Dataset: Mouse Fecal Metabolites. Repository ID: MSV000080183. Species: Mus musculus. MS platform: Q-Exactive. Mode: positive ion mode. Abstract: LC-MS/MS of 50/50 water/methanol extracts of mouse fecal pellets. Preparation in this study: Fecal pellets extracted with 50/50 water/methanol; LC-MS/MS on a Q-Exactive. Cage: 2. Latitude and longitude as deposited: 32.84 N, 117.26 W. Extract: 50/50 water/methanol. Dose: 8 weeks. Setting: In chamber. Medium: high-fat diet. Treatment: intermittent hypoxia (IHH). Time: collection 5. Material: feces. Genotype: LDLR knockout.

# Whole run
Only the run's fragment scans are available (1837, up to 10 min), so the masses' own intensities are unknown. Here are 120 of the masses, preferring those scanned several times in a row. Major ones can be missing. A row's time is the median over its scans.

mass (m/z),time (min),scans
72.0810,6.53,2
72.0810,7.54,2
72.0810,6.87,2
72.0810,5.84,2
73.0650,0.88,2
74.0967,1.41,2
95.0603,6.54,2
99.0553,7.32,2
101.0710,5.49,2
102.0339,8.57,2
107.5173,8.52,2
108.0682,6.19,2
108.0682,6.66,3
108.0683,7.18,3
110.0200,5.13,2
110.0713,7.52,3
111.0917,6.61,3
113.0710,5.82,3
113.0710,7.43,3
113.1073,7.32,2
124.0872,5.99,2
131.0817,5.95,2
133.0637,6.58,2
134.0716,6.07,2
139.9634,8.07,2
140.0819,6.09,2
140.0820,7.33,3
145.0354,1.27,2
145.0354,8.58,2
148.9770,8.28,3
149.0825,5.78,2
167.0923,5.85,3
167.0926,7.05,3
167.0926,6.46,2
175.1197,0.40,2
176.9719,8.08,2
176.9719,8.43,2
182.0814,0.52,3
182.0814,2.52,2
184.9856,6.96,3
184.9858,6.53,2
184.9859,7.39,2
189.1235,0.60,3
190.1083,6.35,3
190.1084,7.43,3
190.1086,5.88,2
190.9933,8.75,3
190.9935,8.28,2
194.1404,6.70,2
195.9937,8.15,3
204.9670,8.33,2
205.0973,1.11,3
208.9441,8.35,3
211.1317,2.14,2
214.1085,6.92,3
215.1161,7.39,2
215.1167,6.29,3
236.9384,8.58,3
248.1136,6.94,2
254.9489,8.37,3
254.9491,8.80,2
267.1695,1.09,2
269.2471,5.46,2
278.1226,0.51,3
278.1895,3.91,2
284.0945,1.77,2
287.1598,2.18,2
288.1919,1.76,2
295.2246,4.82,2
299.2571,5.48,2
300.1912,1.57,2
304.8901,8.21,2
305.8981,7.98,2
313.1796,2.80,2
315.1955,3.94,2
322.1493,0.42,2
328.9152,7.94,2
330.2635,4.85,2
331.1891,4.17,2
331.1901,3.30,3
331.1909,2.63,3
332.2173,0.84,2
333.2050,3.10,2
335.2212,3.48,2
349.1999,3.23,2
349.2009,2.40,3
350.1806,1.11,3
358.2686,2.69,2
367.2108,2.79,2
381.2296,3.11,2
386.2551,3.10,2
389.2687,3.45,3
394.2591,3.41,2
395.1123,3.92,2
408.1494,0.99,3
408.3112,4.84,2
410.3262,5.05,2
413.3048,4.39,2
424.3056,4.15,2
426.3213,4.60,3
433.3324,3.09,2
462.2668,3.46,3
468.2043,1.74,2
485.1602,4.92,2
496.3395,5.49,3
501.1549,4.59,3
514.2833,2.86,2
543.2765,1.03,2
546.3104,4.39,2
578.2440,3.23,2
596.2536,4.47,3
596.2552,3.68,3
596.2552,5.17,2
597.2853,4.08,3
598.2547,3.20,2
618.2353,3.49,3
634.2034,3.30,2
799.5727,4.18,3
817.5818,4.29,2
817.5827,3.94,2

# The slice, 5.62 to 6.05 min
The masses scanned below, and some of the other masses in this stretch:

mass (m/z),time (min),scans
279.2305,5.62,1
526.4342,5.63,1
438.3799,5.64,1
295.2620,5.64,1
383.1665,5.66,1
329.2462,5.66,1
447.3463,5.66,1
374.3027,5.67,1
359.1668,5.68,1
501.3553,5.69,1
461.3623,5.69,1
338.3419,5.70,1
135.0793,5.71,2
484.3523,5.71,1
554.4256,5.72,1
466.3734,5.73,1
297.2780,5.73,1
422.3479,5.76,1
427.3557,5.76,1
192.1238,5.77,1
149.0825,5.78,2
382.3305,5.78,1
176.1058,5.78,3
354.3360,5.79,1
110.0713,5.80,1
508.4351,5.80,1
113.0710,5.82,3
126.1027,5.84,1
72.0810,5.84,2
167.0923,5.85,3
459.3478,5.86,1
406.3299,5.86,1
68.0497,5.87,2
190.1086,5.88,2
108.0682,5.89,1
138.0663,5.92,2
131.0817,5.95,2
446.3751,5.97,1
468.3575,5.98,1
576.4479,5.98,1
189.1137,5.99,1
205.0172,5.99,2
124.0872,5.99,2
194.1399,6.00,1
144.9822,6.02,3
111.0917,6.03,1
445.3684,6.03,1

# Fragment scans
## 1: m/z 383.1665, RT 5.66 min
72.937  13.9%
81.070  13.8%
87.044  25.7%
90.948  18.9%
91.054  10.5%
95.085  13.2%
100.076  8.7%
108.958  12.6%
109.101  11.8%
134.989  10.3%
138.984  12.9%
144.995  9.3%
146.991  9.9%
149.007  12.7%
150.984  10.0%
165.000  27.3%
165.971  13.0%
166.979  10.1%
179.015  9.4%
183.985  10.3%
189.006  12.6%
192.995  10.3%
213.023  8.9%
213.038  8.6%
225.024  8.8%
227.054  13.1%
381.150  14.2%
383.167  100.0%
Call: Probably not a sample metabolite as such: iron adduct ion, FeC14H35N2O4S+.

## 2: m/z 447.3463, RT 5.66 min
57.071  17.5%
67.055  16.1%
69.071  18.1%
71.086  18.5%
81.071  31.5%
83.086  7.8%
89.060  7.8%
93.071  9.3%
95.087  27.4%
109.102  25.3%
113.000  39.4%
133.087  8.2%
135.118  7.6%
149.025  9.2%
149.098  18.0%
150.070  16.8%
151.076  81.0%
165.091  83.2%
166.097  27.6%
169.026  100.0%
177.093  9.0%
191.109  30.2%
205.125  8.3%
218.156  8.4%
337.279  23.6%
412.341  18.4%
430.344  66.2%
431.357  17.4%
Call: C28H47O4+; most likely C28H46O4 as [M+H]+. No structure assigned. Class: Prenol lipids.
Candidates for C28H46O4 [M+H]+, with the chance of each: 23% 13'-Carboxy-gamma-tocopherol, Cc1c(O)cc2c(c1C)OC(C)(CCCC(C)CCCC(C)CCCC(C)C(=O)O)CC2; 11% CC1=C(C)C(=O)C(CCC(C)CCCC(C)CCCC(C)CCCC(C)C(=O)O)=CC1=O; 4% COc1cc(C)c2c(c1)CCC(C)(CCCC(C)CCCC(C)CCCC(C)C(=O)O)O2; 62% other
Peak formulas, by exact mass: 57.071: C4H9+; 67.055: C5H7+; 69.071: C5H9+; 71.086: C5H11+; 81.071: C6H9+; 83.086: C6H11+; 93.071: C7H9+; 95.087: C7H11+; 109.102: C8H13+; 135.118: C10H15+; 151.076: C9H11O2+; 165.091: C10H13O2+; 430.344: C28H46O3+•

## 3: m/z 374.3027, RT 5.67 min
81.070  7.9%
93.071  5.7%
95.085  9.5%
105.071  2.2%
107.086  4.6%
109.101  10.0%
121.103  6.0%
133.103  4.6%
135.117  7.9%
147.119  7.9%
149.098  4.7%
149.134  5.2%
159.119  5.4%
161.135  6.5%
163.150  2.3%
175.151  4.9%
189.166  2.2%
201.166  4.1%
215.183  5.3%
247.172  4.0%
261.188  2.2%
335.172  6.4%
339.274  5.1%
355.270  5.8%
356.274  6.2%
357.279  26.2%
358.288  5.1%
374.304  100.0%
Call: Ion formula probably C24H40NO2+. This ion alone may not settle the call.

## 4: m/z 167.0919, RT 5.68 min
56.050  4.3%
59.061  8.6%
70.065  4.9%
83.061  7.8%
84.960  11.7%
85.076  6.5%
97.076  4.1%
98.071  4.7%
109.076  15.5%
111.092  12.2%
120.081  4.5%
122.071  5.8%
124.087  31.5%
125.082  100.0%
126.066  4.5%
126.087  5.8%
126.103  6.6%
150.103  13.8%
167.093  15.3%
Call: C7H11N4O+; most likely C7H10N4O as [M+H]+. No structure assigned. Class: Organonitrogen compounds.
Candidates for C7H10N4O [M+H]+, with the chance of each: 9% CC(=O)Nc1nc(C)nc(C)n1 (in silico); 5% CC(=O)Nc1nnc(C)c(C)n1 (in silico); 4% N-(4-amino-2-methylpyrimidin-5-yl)acetamide, CC(=O)Nc1cnc(C)nc1N; 82% other
Peak formulas, by exact mass: 56.050: C3H6N+; 59.061: C2H7N2+; 70.065: C4H8N+; 83.061: C4H7N2+; 85.076: C4H9N2+; 97.076: C5H9N2+; 98.071: C4H8N3+; 109.076: C6H9N2+; 111.092: C6H11N2+; 122.071: C6H8N3+; 124.087: C6H10N3+; 125.082: C5H9N4+; 126.066: C5H8N3O+; 167.093: C7H11N4O+ precursor

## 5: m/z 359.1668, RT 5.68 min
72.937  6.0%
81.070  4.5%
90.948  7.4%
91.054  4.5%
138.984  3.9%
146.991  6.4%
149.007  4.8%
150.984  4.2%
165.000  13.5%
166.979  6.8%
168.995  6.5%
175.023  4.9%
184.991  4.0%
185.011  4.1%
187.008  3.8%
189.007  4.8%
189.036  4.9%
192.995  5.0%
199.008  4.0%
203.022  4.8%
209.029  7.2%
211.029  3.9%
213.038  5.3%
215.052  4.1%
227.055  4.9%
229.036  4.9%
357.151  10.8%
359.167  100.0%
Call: Probably not a sample metabolite as such: iron adduct ion, FeC17H34NOCl+.

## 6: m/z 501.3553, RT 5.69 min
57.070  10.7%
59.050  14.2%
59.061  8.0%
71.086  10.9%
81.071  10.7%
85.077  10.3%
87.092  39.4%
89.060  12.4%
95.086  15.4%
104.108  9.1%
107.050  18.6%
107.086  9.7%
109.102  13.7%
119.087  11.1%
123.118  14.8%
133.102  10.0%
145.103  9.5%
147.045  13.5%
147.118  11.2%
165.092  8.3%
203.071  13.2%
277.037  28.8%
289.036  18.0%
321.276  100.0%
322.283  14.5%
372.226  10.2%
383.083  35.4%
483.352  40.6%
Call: Low-mass fragments fit 147.118 C11H15+, 123.118 C9H15+, 119.087 C9H11+, 109.102 C8H13+, 107.086 C8H11+, 107.050 C7H7O+, 95.086 C7H11+, 89.060 C4H9O2+, 87.092 C4H11N2+, 85.077 C4H9N2+, 81.071 C6H9+, 71.086 C5H11+, 59.061 C2H7N2+, 59.050 C3H7O+, 57.070 C4H9+.

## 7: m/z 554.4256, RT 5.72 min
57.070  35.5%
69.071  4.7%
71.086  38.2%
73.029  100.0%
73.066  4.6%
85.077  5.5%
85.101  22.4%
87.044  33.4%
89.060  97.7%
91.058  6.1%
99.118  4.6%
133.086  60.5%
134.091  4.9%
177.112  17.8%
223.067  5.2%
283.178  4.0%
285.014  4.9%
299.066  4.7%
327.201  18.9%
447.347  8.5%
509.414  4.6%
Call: C28H60NO9+; most likely C28H56O9 as [M+NH4]+. No structure assigned. A better scan would help confirm this.
Candidates for C28H56O9 [M+NH4]+, with the chance of each: 23% CCCCCCCCCCCCCC(=O)OCCOCCOCCOCCOCCOCCOCCO; 77% other
Peak formulas, by exact mass: 57.070: C4H9+; 69.071: C5H9+; 71.086: C5H11+; 73.029: C3H5O2+; 73.066: C4H9O+; 85.101: C6H13+; 87.044: C4H7O2+; 89.060: C4H9O2+; 99.118: C7H15+; 133.086: C6H13O3+; 177.112: C8H17O4+; 327.201: C14H31O8+

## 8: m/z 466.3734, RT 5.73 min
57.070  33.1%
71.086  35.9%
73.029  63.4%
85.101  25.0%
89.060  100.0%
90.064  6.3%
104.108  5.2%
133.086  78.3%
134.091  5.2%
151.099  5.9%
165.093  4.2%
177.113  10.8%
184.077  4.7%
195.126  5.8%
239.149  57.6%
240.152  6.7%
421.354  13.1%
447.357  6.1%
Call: C24H52NO7+; most likely C24H48O7 as [M+NH4]+. No structure assigned. Class: Carboxylic acids and derivatives. A better scan would help confirm this.
Candidates for C24H48O7 [M+NH4]+, with the chance of each: 6% CCCCCCCCCCCCCC(=O)OCCOCCOCCOCCOCCO; 5% CCCCCCCCCCCCCOCCOCCOCCOCCOCCOC=O (in silico); 3% CCCCCCCCCCCCOCCOCCOCCOCCOCCOC(C)=O; 86% other
Peak formulas, by exact mass: 57.070: C4H9+; 71.086: C5H11+; 73.029: C3H5O2+; 85.101: C6H13+; 239.149: C10H23O6+; 421.354: C23H49O6+

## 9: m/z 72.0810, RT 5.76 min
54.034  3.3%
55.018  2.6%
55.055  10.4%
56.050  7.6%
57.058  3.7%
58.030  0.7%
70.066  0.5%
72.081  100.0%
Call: Composition C4H10N+; not identified further. May be an in-source fragment.
Peak formulas, by exact mass: 55.055: C4H7+; 56.050: C3H6N+; 72.081: C4H10N+ precursor

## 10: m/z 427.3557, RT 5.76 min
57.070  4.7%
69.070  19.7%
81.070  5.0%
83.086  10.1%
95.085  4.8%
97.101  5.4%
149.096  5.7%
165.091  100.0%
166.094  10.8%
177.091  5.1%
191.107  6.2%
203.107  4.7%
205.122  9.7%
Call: C29H47O2+; most likely C29H46O2 as [M+H]+. No structure assigned. Class: Prenol lipids.
Candidates for C29H46O2 [M+H]+, with the chance of each: 49% CC(C)=CCCC(C)=CCCC(C)CCCC1(C)CCc2c(C)c(O)c(C)c(C)c2O1; 51% other
Peak formulas, by exact mass: 57.070: C4H9+; 69.070: C5H9+; 81.070: C6H9+; 83.086: C6H11+; 95.085: C7H11+; 97.101: C7H13+; 149.096: C10H13O+; 165.091: C10H13O2+; 177.091: C11H13O2+; 191.107: C12H15O2+; 203.107: C13H15O2+; 205.122: C13H17O2+

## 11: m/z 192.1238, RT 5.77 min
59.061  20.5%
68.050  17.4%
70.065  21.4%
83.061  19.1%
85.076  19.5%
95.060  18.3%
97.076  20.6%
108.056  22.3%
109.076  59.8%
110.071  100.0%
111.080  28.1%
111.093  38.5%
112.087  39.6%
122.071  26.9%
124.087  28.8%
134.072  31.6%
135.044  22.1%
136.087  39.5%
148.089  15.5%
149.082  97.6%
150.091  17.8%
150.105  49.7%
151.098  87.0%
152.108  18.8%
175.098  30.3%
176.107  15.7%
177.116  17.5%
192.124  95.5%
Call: Ion formula probably C9H14N5+.
Peak formulas, by exact mass: 59.061: C2H7N2+; 68.050: C4H6N+; 70.065: C4H8N+; 83.061: C4H7N2+; 85.076: C4H9N2+; 95.060: C5H7N2+; 97.076: C5H9N2+; 108.056: C5H6N3+; 109.076: C6H9N2+; 110.071: C5H8N3+; 112.087: C5H10N3+; 122.071: C6H8N3+; 124.087: C6H10N3+; 134.072: C7H8N3+; 136.087: C7H10N3+; 149.082: C7H9N4+; 150.091: C7H10N4+•; 151.098: C7H11N4+; 175.098: C9H11N4+; 192.124: C9H14N5+ precursor

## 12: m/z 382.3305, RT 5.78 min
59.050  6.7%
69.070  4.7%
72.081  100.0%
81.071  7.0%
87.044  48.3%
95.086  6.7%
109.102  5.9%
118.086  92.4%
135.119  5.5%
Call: A weak lead: FA 18:1 amide of valine, C23H43NO3, [M+H]+.
Peak formulas, by exact mass: 59.050: C3H7O+; 69.070: C5H9+; 72.081: C4H10N+; 81.071: C6H9+; 87.044: C4H7O2+; 95.086: C7H11+; 118.086: C5H12NO2+

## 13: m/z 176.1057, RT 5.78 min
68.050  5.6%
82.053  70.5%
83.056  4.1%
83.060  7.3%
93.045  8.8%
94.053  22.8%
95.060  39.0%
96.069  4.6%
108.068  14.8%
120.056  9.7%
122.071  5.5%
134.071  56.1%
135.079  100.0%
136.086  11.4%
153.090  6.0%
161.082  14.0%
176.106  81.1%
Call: Ion formula probably C11H14NO+. The call may need more than this one scan.

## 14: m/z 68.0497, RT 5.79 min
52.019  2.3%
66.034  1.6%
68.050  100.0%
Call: C4H6N+; most likely C4H5N as [M+H]+. No structure assigned.
Candidates for C4H5N [M+H]+, with the chance of each: 12% Pyrrole, c1cc[nH]c1; 88% other
Peak formulas, by exact mass: 52.019: C3H2N+; 68.050: C4H6N+ precursor

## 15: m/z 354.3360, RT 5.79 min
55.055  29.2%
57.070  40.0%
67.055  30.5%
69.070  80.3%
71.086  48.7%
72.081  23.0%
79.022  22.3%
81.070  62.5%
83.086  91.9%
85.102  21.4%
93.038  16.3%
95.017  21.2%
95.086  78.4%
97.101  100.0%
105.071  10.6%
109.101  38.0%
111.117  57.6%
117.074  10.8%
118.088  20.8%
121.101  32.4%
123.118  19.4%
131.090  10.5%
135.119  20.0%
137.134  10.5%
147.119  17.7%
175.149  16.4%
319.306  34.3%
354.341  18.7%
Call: Composition C22H44NO2+; not identified further.
Peak formulas, by exact mass: 55.055: C4H7+; 57.070: C4H9+; 67.055: C5H7+; 69.070: C5H9+; 71.086: C5H11+; 72.081: C4H10N+; 81.070: C6H9+; 83.086: C6H11+; 85.102: C6H13+; 95.086: C7H11+; 97.101: C7H13+; 105.071: C8H9+; 109.101: C8H13+; 111.117: C8H15+; 121.101: C9H13+; 137.134: C10H17+; 175.149: C13H19+

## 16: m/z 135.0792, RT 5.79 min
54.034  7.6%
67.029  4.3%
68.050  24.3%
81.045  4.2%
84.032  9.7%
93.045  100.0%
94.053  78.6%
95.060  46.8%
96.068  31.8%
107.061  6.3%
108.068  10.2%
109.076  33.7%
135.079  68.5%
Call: Precursor loses HCN to 108.068. Low-mass fragments fit 107.061 C6H7N2+, 95.060 C5H7N2+, 93.045 C5H5N2+, 68.050 C4H6N+.

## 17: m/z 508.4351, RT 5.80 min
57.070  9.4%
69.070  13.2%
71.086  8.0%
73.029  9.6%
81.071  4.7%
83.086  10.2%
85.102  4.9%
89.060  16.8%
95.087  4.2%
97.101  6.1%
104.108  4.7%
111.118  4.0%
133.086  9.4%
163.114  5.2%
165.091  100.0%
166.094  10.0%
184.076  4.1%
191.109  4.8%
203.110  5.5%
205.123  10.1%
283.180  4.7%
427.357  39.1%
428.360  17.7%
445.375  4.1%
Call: Ion formula probably C31H58NO4+.
Peak formulas, by exact mass: 57.070: C4H9+; 69.070: C5H9+; 71.086: C5H11+; 73.029: C3H5O2+; 81.071: C6H9+; 83.086: C6H11+; 85.102: C6H13+; 95.087: C7H11+; 97.101: C7H13+; 165.091: C10H13O2+; 205.123: C13H17O2+; 427.357: C29H47O2+

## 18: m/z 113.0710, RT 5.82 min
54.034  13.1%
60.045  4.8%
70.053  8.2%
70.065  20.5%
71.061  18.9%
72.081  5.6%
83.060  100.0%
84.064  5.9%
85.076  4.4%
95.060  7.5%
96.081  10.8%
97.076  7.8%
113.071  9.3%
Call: C5H9N2O+; most likely C5H8N2O as [M+H]+. No structure assigned.
Peak formulas, by exact mass: 54.034: C3H4N+; 60.045: C2H6NO+; 70.065: C4H8N+; 71.061: C3H7N2+; 83.060: C4H7N2+; 85.076: C4H9N2+; 95.060: C5H7N2+; 113.071: C5H9N2O+ precursor

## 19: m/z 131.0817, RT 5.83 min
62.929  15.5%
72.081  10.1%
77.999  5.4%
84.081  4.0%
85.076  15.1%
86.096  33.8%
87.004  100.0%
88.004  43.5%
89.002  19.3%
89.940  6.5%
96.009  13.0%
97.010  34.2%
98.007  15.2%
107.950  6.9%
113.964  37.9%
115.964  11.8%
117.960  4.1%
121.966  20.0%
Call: Ion formula probably C5H11N2O2+. A better scan would help confirm this. Much of the strong signal is not assigned to this ion.

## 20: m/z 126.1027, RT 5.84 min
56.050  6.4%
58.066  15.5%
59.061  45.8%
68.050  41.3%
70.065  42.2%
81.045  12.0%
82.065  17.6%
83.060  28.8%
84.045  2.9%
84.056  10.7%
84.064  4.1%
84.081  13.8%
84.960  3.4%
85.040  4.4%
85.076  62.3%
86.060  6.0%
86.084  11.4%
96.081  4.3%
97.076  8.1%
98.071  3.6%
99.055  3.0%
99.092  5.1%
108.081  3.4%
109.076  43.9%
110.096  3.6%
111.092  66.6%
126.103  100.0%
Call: Composition C6H12N3+; not identified further.
Peak formulas, by exact mass: 56.050: C3H6N+; 58.066: C3H8N+; 59.061: C2H7N2+; 68.050: C4H6N+; 70.065: C4H8N+; 81.045: C4H5N2+; 82.065: C5H8N+; 83.060: C4H7N2+; 84.056: C3H6N3+; 84.081: C5H10N+; 85.076: C4H9N2+; 97.076: C5H9N2+; 98.071: C4H8N3+; 99.092: C5H11N2+; 109.076: C6H9N2+; 126.103: C6H12N3+ precursor

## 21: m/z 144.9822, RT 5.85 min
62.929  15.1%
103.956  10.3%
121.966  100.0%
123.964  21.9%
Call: Likely inorganic or metal-containing ion.

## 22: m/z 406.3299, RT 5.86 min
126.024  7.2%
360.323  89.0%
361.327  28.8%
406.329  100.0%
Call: C23H45NNaO3+; most likely C23H45NO3 as [M+Na]+. No structure assigned. This ion alone may not settle the call.
Peak formulas, by exact mass: 360.323: C22H43NNaO+; 406.329: C23H45NNaO3+ precursor

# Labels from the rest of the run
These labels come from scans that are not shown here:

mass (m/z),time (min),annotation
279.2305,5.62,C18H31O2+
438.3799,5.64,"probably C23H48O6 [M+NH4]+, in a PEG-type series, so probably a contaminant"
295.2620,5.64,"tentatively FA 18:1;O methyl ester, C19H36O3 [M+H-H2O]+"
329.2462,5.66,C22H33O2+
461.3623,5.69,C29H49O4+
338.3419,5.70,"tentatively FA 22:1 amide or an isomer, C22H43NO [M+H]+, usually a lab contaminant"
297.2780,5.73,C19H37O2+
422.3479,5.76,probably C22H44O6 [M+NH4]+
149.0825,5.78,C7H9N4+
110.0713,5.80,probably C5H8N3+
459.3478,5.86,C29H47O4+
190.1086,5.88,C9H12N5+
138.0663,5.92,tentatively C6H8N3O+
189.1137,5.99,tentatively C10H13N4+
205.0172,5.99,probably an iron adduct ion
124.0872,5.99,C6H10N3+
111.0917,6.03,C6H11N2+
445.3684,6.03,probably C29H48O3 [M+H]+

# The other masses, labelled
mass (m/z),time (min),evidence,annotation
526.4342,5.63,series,"likely a PEG-type polymer or detergent, one of a series 44.026 Da apart in neutral mass"
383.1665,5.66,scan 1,probably an iron adduct ion
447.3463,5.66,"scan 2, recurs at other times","probably C28H46O4 [M+H]+ (perhaps background, or a peak's tail)"
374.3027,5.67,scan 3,tentatively C24H40NO2+
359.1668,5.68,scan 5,probably an iron adduct ion
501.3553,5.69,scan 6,unknown
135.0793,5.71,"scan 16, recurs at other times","unknown (perhaps background, or a peak's tail)"
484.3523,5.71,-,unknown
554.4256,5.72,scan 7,probably C28H56O9 [M+NH4]+
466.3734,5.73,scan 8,probably C24H48O7 [M+NH4]+
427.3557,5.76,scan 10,probably C29H46O2 [M+H]+
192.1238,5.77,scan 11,tentatively C9H14N5+
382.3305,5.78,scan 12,"tentatively FA 18:1 amide of valine, C23H43NO3 [M+H]+"
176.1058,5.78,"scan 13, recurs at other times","tentatively C11H14NO+ (perhaps background, or a peak's tail)"
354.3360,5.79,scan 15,C22H44NO2+
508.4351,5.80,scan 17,tentatively C31H58NO4+
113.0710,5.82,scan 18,probably C5H8N2O [M+H]+
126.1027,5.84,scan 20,C6H12N3+
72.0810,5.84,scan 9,C4H10N+
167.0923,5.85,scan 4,probably C7H10N4O [M+H]+
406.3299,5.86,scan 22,probably C23H45NO3 [M+Na]+
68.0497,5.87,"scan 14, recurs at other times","probably C4H5N [M+H]+ (perhaps background, or a peak's tail)"
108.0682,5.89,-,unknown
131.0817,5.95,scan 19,tentatively C5H11N2O2+ (the spectrum may be mixed)
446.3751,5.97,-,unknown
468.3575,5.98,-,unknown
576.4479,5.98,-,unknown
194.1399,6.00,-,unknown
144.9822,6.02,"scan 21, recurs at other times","probably an inorganic or metal-containing ion (perhaps background, or a peak's tail)"